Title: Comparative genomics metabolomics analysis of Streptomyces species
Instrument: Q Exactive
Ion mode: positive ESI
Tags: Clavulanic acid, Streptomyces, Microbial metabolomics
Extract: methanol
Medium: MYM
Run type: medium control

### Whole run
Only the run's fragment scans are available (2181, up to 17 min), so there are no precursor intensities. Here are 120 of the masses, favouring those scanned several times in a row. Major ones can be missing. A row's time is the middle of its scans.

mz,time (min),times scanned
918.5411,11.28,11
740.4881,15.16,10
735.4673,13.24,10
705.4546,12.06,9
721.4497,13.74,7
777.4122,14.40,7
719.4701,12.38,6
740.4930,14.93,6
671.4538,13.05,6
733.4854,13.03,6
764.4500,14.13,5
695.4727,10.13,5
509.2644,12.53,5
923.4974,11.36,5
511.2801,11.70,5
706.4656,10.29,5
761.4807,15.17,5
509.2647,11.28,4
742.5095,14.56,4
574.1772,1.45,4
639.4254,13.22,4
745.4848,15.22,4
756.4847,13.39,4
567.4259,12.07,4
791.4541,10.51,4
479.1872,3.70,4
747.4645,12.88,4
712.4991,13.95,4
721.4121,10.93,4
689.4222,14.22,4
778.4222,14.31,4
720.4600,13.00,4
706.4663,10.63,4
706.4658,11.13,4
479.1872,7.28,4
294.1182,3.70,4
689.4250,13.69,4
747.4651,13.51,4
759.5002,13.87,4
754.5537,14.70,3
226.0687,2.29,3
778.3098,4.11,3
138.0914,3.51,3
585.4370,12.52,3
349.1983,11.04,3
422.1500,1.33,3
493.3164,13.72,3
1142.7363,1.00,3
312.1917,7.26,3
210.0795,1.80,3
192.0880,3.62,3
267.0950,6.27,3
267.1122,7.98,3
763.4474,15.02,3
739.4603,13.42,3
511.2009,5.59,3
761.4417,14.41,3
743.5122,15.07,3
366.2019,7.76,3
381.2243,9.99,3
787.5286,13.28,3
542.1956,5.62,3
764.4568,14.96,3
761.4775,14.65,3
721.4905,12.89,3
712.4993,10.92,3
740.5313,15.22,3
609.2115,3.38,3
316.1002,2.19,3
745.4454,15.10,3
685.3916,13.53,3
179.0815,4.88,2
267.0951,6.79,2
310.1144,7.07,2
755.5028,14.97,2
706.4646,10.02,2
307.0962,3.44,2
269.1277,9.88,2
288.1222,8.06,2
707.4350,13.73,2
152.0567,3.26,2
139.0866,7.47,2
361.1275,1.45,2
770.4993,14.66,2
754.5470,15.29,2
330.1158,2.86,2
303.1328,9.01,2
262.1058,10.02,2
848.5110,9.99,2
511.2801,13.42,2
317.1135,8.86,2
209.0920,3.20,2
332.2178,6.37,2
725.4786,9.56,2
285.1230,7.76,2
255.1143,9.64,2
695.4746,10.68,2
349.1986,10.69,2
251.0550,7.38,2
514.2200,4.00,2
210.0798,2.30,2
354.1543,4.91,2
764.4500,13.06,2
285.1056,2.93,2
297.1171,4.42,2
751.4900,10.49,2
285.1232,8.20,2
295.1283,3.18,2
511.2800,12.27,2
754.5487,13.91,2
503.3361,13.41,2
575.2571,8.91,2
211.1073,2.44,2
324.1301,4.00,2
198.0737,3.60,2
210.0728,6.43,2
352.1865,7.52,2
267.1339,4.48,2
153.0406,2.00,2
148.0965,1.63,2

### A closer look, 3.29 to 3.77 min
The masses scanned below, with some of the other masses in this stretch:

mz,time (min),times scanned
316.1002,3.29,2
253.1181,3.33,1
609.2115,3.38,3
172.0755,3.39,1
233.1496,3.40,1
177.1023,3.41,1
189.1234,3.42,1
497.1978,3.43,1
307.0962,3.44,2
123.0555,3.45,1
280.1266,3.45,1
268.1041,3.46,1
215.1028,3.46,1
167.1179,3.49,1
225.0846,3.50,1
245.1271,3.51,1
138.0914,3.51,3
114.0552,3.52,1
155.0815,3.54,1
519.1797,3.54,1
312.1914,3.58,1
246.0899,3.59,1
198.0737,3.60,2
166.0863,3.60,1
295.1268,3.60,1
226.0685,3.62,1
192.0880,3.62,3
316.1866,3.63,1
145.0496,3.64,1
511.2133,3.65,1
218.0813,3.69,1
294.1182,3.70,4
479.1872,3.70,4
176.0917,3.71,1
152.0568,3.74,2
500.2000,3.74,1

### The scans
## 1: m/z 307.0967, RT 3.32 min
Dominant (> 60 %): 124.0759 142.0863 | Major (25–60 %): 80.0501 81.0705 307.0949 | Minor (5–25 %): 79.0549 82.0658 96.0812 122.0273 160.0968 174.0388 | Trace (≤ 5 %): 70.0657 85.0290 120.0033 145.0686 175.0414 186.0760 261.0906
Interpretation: C11H19N2O6S+; most likely C11H18N2O6S as [M+H]+. No structure assigned. (p = 0.87). Likely class: Carboxylic acids and derivatives.
Fragment ions:
- 79.0549 C6H7+
- 80.0501 C5H6N+
- 81.0705 C6H9+
- 82.0658 C5H8N+
- 96.0812 C6H10N+
- 122.0273 C3H8NO2S+
- 124.0759 C7H10NO+
- 142.0863 C7H12NO2+
- 160.0968 C7H14NO3+
- 186.0760 C8H12NO4+
- 261.0906 C10H17N2O4S+ (CH2O2 lost)
- 307.0949 C11H19N2O6S+ precursor

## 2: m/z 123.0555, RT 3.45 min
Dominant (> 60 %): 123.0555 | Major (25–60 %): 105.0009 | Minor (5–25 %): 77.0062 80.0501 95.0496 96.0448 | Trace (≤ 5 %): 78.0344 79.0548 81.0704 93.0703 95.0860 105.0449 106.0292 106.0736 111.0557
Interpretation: Composition C6H7N2O+; not identified further. This scan alone may not settle the call.

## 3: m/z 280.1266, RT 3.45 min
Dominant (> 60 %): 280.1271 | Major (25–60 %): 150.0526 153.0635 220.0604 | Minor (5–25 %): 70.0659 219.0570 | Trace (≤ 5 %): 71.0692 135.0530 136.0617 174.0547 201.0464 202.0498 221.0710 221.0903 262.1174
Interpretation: C11H19N3NaO4+; most likely C11H19N3O4 as [M+Na]+. No structure assigned. (p = 0.78). Likely class: Carboxylic acids and derivatives. Another ion of the same compound would help confirm this.
Fragment ions:
- 70.0659 C4H8N+
- 150.0526 C6H9NNaO2+
- 153.0635 C5H10N2NaO2+
- 262.1174 C11H17N3NaO3+ (H2O lost)
- 280.1271 C11H19N3NaO4+ precursor

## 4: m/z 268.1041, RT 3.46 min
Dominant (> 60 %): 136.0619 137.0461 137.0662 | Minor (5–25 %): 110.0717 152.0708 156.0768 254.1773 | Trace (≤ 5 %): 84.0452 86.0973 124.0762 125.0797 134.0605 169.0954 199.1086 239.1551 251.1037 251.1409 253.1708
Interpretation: C10H14N5O4+; most likely C10H13N5O4 as [M+H]+. No structure assigned. (p = 0.83).
Fragment ions:
- 110.0717 C5H8N3+
- 134.0605 C8H8NO+
- 136.0619 C5H6N5+
- 137.0461 C5H5N4O+
- 152.0708 C8H10NO2+
- 156.0768 C6H10N3O2+

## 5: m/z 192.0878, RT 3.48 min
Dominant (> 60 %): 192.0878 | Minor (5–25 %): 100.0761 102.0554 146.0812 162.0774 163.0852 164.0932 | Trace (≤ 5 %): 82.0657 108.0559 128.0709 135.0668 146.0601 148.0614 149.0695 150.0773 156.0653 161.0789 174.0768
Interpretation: C8H10N5O+; most likely C8H9N5O as [M+H]+. No structure assigned.

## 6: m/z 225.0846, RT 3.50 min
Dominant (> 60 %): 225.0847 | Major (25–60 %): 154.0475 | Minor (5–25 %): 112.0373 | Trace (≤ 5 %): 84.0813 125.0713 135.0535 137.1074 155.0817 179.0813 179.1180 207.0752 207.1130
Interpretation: C8H14N2NaO4+; most likely C8H14N2O4 as [M+Na]+. No structure assigned. (p = 0.95). Likely class: Carboxylic acids and derivatives.
Fragment ions:
- 112.0373 C3H7NNaO2+
- 154.0475 C5H9NNaO3+ (C3H5NO lost)
- 207.0752 C8H12N2NaO3+ (H2O lost)
- 225.0847 C8H14N2NaO4+ precursor
Ranked candidates for C8H14N2O4 [M+Na]+:
- 11% Hydroxyprolyl-Alanine, CC(NC(=O)C1CC(O)CN1)C(=O)O
- 11% 2-[[(2S)-2-acetamidopropanoyl]amino]propanoic acid, CC(=O)NC(C)C(=O)NC(C)C(=O)O
- 78% other

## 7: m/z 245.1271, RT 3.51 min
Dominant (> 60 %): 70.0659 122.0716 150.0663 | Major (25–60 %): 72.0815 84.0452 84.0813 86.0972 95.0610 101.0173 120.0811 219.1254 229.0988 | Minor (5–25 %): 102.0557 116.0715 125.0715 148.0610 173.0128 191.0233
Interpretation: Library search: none. No confident formula. By mass alone: 125.0715 C6H9N2O+, 122.0716 C6H8N3+, 120.0811 C8H10N+, 95.0610 C5H7N2+, 84.0813 C5H10N+. Commonly read as 120.0811 (phenylalanine immonium), 84.0813 (lysine or pipecolate immonium), though other structures fit.

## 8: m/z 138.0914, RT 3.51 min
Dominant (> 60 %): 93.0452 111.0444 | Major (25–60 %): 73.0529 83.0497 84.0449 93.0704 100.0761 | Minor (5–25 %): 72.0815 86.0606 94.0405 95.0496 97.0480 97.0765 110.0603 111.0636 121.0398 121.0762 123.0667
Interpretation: Tentative composition C8H12NO+. (p = 0.76).
Fragment ions:
- 72.0815 C4H10N+ (C4H2O lost)
- 83.0497 C5H7O+ (C3H5N lost)
- 84.0449 C4H6NO+ (C4H6 lost)
- 86.0606 C4H8NO+ (C4H4 lost)
- 93.0704 C7H9+ (CH3NO lost)
- 94.0405 C6H6O+•
- 95.0496 C6H7O+ (C2H5N lost)
- 100.0761 C5H10NO+ (C3H2 lost)
- 110.0603 C6H8NO+ (C2H4 lost)

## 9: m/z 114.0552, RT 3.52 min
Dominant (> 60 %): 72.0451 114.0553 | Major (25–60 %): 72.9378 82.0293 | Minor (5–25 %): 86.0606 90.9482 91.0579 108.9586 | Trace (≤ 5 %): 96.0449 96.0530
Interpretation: C5H8NO2+; most likely C5H7NO2 as [M+H]+. No structure assigned. (p = 0.86).
Fragment ions:
- 72.0451 C3H6NO+ (C2H2O lost)
- 82.0293 C4H4NO+ (CH4O lost)
- 86.0606 C4H8NO+ (CO lost)
- 96.0449 C5H6NO+ (H2O lost)
- 114.0553 C5H8NO2+ precursor

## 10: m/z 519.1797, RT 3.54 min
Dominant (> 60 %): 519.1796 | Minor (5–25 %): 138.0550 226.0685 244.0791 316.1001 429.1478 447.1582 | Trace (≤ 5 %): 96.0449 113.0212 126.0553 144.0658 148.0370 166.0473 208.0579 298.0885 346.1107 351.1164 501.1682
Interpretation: Likely (NAG)(NAM)-None, CC(=O)NC1C(OC2C(CO)OC(O)C(NC(C)=O)C2OC(C)C(=O)O)OC(CO)C(O)C1O (C19H32N2O13, [M+Na]+). (p = 0.75). Likely class: Organooxygen compounds.
Fragment ions:
- 96.0449 C5H6NO+
- 113.0212 C3H6NaO3+
- 126.0553 C6H8NO2+
- 138.0550 C7H8NO2+
- 144.0658 C6H10NO3+
- 148.0370 C6H7NNaO2+
- 166.0473 C6H9NNaO3+
- 208.0579 C8H11NNaO4+
- 226.0685 C8H13NNaO5+
- 244.0791 C8H15NNaO6+
- 316.1001 C11H19NNaO8+
- 346.1107 C12H21NNaO9+
- 351.1164 C14H20N2NaO7+
- 429.1478 C16H26N2NaO10+ (C3H6O3 lost)
- 447.1582 C16H28N2NaO11+ (C3H4O2 lost)
- 519.1796 C19H32N2NaO13+ precursor
Ranked candidates for C19H32N2O13 [M+Na]+:
- 75% (NAG)(NAM)-None, CC(=O)NC1C(OC2C(CO)OC(O)C(NC(C)=O)C2OC(C)C(=O)O)OC(CO)C(O)C1O
- 10% CC(=O)NC(C=O)C(OC(C)C(=O)O)C(OC1OC(CO)C(O)C(O)C1NC(C)=O)C(O)CO
- 3% beta-MurNAc-(1->4)-GlcpNAc, CC(=O)NC1C(O)OC(CO)C(OC2OC(CO)C(O)C(OC(C)C(=O)O)C2NC(C)=O)C1O
- 12% other

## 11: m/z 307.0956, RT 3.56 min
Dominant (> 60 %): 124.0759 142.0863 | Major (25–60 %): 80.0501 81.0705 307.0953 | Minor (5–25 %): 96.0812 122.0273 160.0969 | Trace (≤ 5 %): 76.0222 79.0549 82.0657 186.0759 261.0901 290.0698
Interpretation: C11H19N2O6S+; most likely C11H18N2O6S as [M+H]+. No structure assigned. (p = 0.87). Likely class: Carboxylic acids and derivatives.
Fragment ions:
- 79.0549 C6H7+
- 80.0501 C5H6N+
- 81.0705 C6H9+
- 96.0812 C6H10N+
- 122.0273 C3H8NO2S+
- 124.0759 C7H10NO+
- 142.0863 C7H12NO2+
- 160.0969 C7H14NO3+
- 186.0759 C8H12NO4+
- 261.0901 C10H17N2O4S+ (CH2O2 lost)
- 307.0953 C11H19N2O6S+ precursor

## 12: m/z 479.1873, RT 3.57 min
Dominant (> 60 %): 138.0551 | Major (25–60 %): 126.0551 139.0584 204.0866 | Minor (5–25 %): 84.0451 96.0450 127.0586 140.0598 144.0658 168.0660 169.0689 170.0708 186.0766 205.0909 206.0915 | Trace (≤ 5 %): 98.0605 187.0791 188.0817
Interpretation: Likely (NAG)(NAM)-None, CC(=O)NC1C(OC2C(CO)OC(O)C(NC(C)=O)C2OC(C)C(=O)O)OC(CO)C(O)C1O or a close isomer (C19H32N2O13, [M+H-H2O]+). (p = 0.78). Likely class: Organooxygen compounds.
Fragment ions:
- 84.0451 C4H6NO+
- 96.0450 C5H6NO+
- 98.0605 C5H8NO+
- 126.0551 C6H8NO2+
- 138.0551 C7H8NO2+
- 144.0658 C6H10NO3+
- 168.0660 C8H10NO3+
- 186.0766 C8H12NO4+
- 204.0866 C8H14NO5+
Ranked candidates:
- 12% (NAG)(NAM)-None, CC(=O)NC1C(OC2C(CO)OC(O)C(NC(C)=O)C2OC(C)C(=O)O)OC(CO)C(O)C1O as [M+H-H2O]+
- 4% (NAG)(anNAM)-None, CC(=O)NC1C(OC2C3COC(O3)C(NC(C)=O)C2OC(C)C(=O)O)OC(CO)C(O)C1O as [M+H]+
- 84% other

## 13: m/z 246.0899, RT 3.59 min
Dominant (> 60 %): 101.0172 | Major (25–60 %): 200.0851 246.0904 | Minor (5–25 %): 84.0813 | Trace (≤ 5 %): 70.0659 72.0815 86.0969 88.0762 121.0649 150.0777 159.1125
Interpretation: C9H16N3O3S+; most likely C9H15N3O3S as [M+H]+. No structure assigned. (p = 0.83). Likely class: Carboxylic acids and derivatives.
Fragment ions:
- 72.0815 C4H10N+
- 84.0813 C5H10N+
- 86.0969 C5H12N+
- 101.0172 C3H5N2S+
- 200.0851 C8H14N3OS+ (CH2O2 lost)
- 246.0904 C9H16N3O3S+ precursor
Ranked candidates for C9H15N3O3S [M+H]+:
- 21% CC(C)C(NC(=O)C1CSC(N)=N1)C(=O)O (in silico)
- 79% other

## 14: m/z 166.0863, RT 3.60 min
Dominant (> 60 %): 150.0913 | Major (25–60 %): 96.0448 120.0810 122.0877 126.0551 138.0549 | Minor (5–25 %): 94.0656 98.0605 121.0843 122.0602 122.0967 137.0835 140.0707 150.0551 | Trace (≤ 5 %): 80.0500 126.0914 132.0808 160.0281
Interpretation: Composition C9H12NO2+; not identified further. (p = 1.00).
Fragment ions:
- 80.0500 C5H6N+ (C4H6O2 lost)
- 94.0656 C6H8N+ (C3H4O2 lost)
- 96.0448 C5H6NO+ (C4H6O lost)
- 98.0605 C5H8NO+ (C4H4O lost)
- 120.0810 C8H10N+ (CH2O2 lost)
- 122.0602 C7H8NO+ (C2H4O lost)
- 122.0967 C8H12N+ (CO2 lost)
- 126.0551 C6H8NO2+ (C3H4 lost)
- 138.0549 C7H8NO2+ (C2H4 lost)
- 140.0707 C7H10NO2+ (C2H2 lost)
- 150.0551 C8H8NO2+ (CH4 lost)

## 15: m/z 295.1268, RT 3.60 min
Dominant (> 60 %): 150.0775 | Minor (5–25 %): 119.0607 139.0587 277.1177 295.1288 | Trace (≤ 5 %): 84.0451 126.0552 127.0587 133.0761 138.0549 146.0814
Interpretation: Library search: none. No confident formula. Neutral losses: H2O to 277.1177. By mass alone: 150.0775 C6H8N5+, 119.0607 C7H7N2+.

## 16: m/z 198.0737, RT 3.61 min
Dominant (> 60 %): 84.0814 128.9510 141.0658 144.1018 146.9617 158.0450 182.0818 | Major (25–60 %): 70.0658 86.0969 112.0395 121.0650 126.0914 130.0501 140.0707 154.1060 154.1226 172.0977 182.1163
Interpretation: Tentative composition C7H13NNaO4+. Another ion of the same compound would help confirm this.

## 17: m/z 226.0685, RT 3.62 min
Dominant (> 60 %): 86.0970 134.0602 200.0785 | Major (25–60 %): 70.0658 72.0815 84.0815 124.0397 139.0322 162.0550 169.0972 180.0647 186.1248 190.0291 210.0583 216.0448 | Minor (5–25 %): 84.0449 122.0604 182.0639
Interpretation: Tentative composition C8H13NNaO5+. Another ion of the same compound would help confirm this. Much of the strong signal is not assigned to this ion.

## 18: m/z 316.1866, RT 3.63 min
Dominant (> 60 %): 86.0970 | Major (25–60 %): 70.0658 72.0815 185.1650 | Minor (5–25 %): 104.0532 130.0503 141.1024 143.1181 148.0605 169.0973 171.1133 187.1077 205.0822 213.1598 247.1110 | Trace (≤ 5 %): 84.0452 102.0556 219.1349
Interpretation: C14H26N3O5+; most likely C14H25N3O5 as [M+H]+. No structure assigned. (p = 0.98).
Fragment ions:
- 70.0658 C4H8N+
- 72.0815 C4H10N+
- 84.0452 C4H6NO+
- 86.0970 C5H12N+
- 102.0556 C4H8NO2+
- 130.0503 C5H8NO3+
- 141.1024 C7H13N2O+
- 143.1181 C7H15N2O+
- 148.0605 C5H10NO4+
- 169.0973 C8H13N2O2+
- 171.1133 C8H15N2O2+
- 185.1650 C10H21N2O+
- 187.1077 C8H15N2O3+
- 205.0822 C7H13N2O5+
- 213.1598 C11H21N2O2+
- 219.1349 C9H19N2O4+ (C5H7NO lost)

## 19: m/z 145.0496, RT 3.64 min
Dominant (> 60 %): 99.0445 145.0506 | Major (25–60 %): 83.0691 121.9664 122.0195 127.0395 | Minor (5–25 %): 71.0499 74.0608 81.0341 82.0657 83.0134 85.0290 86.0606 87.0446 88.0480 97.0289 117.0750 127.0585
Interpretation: Composition C6H9O4+; not identified further. This scan alone may not settle the call. (p = 0.98).
Fragment ions:
- 71.0499 C4H7O+ (C2H2O3 lost)
- 81.0341 C5H5O+ (CH2O2 + H2O lost)
- 83.0134 C4H3O2+ (C2H6O2 lost)
- 85.0290 C4H5O2+ (C2H4O2 lost)
- 87.0446 C4H7O2+ (C2H2O2 lost)
- 97.0289 C5H5O2+ (CH4O2 lost)
- 99.0445 C5H7O2+ (CH2O2 lost)
- 127.0395 C6H7O3+ (H2O lost)
- 145.0506 C6H9O4+ precursor

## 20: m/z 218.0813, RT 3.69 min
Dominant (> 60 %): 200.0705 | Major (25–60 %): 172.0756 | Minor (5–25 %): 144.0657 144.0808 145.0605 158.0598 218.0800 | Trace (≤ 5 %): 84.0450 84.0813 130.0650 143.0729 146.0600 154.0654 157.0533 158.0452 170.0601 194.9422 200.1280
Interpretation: C12H12NO3+; most likely C12H11NO3 as [M+H]+. No structure assigned. (p = 0.86).
Fragment ions:
- 144.0808 C10H10N+ (C2H2O3 lost)
- 158.0598 C10H8NO+ (C2H4O2 lost)
- 172.0756 C11H10NO+ (CH2O2 lost)
- 200.0705 C12H10NO2+ (H2O lost)
- 218.0800 C12H12NO3+ precursor

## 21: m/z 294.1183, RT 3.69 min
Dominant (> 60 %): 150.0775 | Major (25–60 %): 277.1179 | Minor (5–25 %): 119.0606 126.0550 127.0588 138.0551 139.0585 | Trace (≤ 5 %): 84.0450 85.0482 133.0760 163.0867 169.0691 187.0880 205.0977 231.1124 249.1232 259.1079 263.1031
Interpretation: Composition C11H20NO8+; not identified further. This scan alone may not settle the call.

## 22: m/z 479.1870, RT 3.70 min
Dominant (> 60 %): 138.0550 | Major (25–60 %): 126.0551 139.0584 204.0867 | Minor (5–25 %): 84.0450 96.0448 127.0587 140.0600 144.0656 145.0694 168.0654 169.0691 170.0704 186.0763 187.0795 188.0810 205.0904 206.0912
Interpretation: Likely (NAG)(NAM)-None, CC(=O)NC1C(OC2C(CO)OC(O)C(NC(C)=O)C2OC(C)C(=O)O)OC(CO)C(O)C1O or a close isomer (C19H32N2O13, [M+H-H2O]+). (p = 0.78). Likely class: Organooxygen compounds.
Fragment ions:
- 84.0450 C4H6NO+
- 96.0448 C5H6NO+
- 126.0551 C6H8NO2+
- 138.0550 C7H8NO2+
- 144.0656 C6H10NO3+
- 168.0654 C8H10NO3+
- 186.0763 C8H12NO4+
- 204.0867 C8H14NO5+
Ranked candidates:
- 12% (NAG)(NAM)-None, CC(=O)NC1C(OC2C(CO)OC(O)C(NC(C)=O)C2OC(C)C(=O)O)OC(CO)C(O)C1O as [M+H-H2O]+
- 4% (NAG)(anNAM)-None, CC(=O)NC1C(OC2C3COC(O3)C(NC(C)=O)C2OC(C)C(=O)O)OC(CO)C(O)C1O as [M+H]+
- 84% other

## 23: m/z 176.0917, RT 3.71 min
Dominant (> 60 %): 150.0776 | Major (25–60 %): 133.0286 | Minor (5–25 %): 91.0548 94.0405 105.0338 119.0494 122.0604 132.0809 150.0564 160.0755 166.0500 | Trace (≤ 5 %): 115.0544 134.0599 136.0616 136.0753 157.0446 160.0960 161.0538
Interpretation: Tentative composition C7H14NO4+.

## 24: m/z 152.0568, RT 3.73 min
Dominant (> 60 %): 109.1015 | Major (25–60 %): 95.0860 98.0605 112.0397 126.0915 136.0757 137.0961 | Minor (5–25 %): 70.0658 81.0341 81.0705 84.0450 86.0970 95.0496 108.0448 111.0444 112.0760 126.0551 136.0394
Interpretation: Tentative composition C5H6N5O+. This scan alone may not settle the call. Much of the strong signal is not assigned to this ion.

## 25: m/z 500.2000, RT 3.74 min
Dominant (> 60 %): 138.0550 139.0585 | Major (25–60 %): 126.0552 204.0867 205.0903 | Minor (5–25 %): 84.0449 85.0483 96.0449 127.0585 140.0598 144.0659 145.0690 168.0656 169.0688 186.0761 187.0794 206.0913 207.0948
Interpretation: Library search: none. No confident formula. By mass alone: 168.0656 C8H10NO3+, 144.0659 C6H10NO3+, 138.0550 C7H8NO2+, 126.0552 C6H8NO2+, 96.0449 C5H6NO+, 84.0449 C4H6NO+. Commonly read as 84.0449 (glutamate or glutamine fragment), though other structures fit.

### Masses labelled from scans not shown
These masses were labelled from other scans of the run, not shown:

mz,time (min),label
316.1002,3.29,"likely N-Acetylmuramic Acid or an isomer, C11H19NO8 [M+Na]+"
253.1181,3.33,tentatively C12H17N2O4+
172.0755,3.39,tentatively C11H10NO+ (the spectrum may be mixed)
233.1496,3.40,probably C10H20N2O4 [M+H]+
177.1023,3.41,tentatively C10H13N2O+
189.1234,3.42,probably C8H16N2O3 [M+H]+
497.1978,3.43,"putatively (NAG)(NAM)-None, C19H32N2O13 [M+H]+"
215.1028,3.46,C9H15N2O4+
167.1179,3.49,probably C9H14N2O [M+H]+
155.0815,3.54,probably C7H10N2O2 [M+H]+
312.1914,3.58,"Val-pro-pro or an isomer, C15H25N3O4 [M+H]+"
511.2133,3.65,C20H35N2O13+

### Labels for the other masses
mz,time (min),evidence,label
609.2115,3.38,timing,probably [2M+Na]+ of the molecule that gives 316.1002 (likely N-Acetylmuramic Acid or an isomer)
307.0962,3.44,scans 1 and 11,probably C11H18N2O6S [M+H]+
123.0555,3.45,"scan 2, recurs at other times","probably C6H7N2O+ (perhaps background, or a peak's tail)"
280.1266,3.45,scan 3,probably C11H19N3O4 [M+Na]+
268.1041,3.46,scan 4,probably C10H13N5O4 [M+H]+
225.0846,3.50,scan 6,probably C8H14N2O4 [M+Na]+
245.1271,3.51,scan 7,unknown
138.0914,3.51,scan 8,tentatively C8H12NO+
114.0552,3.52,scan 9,probably C5H7NO2 [M+H]+
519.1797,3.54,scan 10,"likely (NAG)(NAM)-None, C19H32N2O13 [M+Na]+"
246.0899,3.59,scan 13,probably C9H15N3O3S [M+H]+
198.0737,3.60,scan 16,tentatively C7H13NNaO4+
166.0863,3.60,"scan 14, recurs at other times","C9H12NO2+ (perhaps background, or a peak's tail)"
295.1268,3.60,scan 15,unknown
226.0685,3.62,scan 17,tentatively C8H13NNaO5+ (the spectrum may be mixed)
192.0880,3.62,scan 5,probably C8H9N5O [M+H]+
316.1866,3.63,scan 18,probably C14H25N3O5 [M+H]+
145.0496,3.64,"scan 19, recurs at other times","probably C6H9O4+ (perhaps background, or a peak's tail)"
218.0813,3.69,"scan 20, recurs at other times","probably C12H11NO3 [M+H]+ (perhaps background, or a peak's tail)"
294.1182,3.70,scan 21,probably C11H20NO8+
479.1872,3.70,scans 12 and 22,"likely (NAG)(NAM)-None or an isomer, C19H32N2O13 [M+H-H2O]+"
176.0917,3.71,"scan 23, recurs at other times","tentatively C7H14NO4+ (perhaps background, or a peak's tail)"
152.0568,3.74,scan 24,tentatively C5H6N5O+ (the spectrum may be mixed)
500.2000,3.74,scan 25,unknown

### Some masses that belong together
- At 3.29 min, 2 masses probably come from one molecule, likely N-Acetylmuramic Acid or an isomer (C11H19NO8): 316.1002 [M+Na]+ and 609.2115 [2M+Na]+.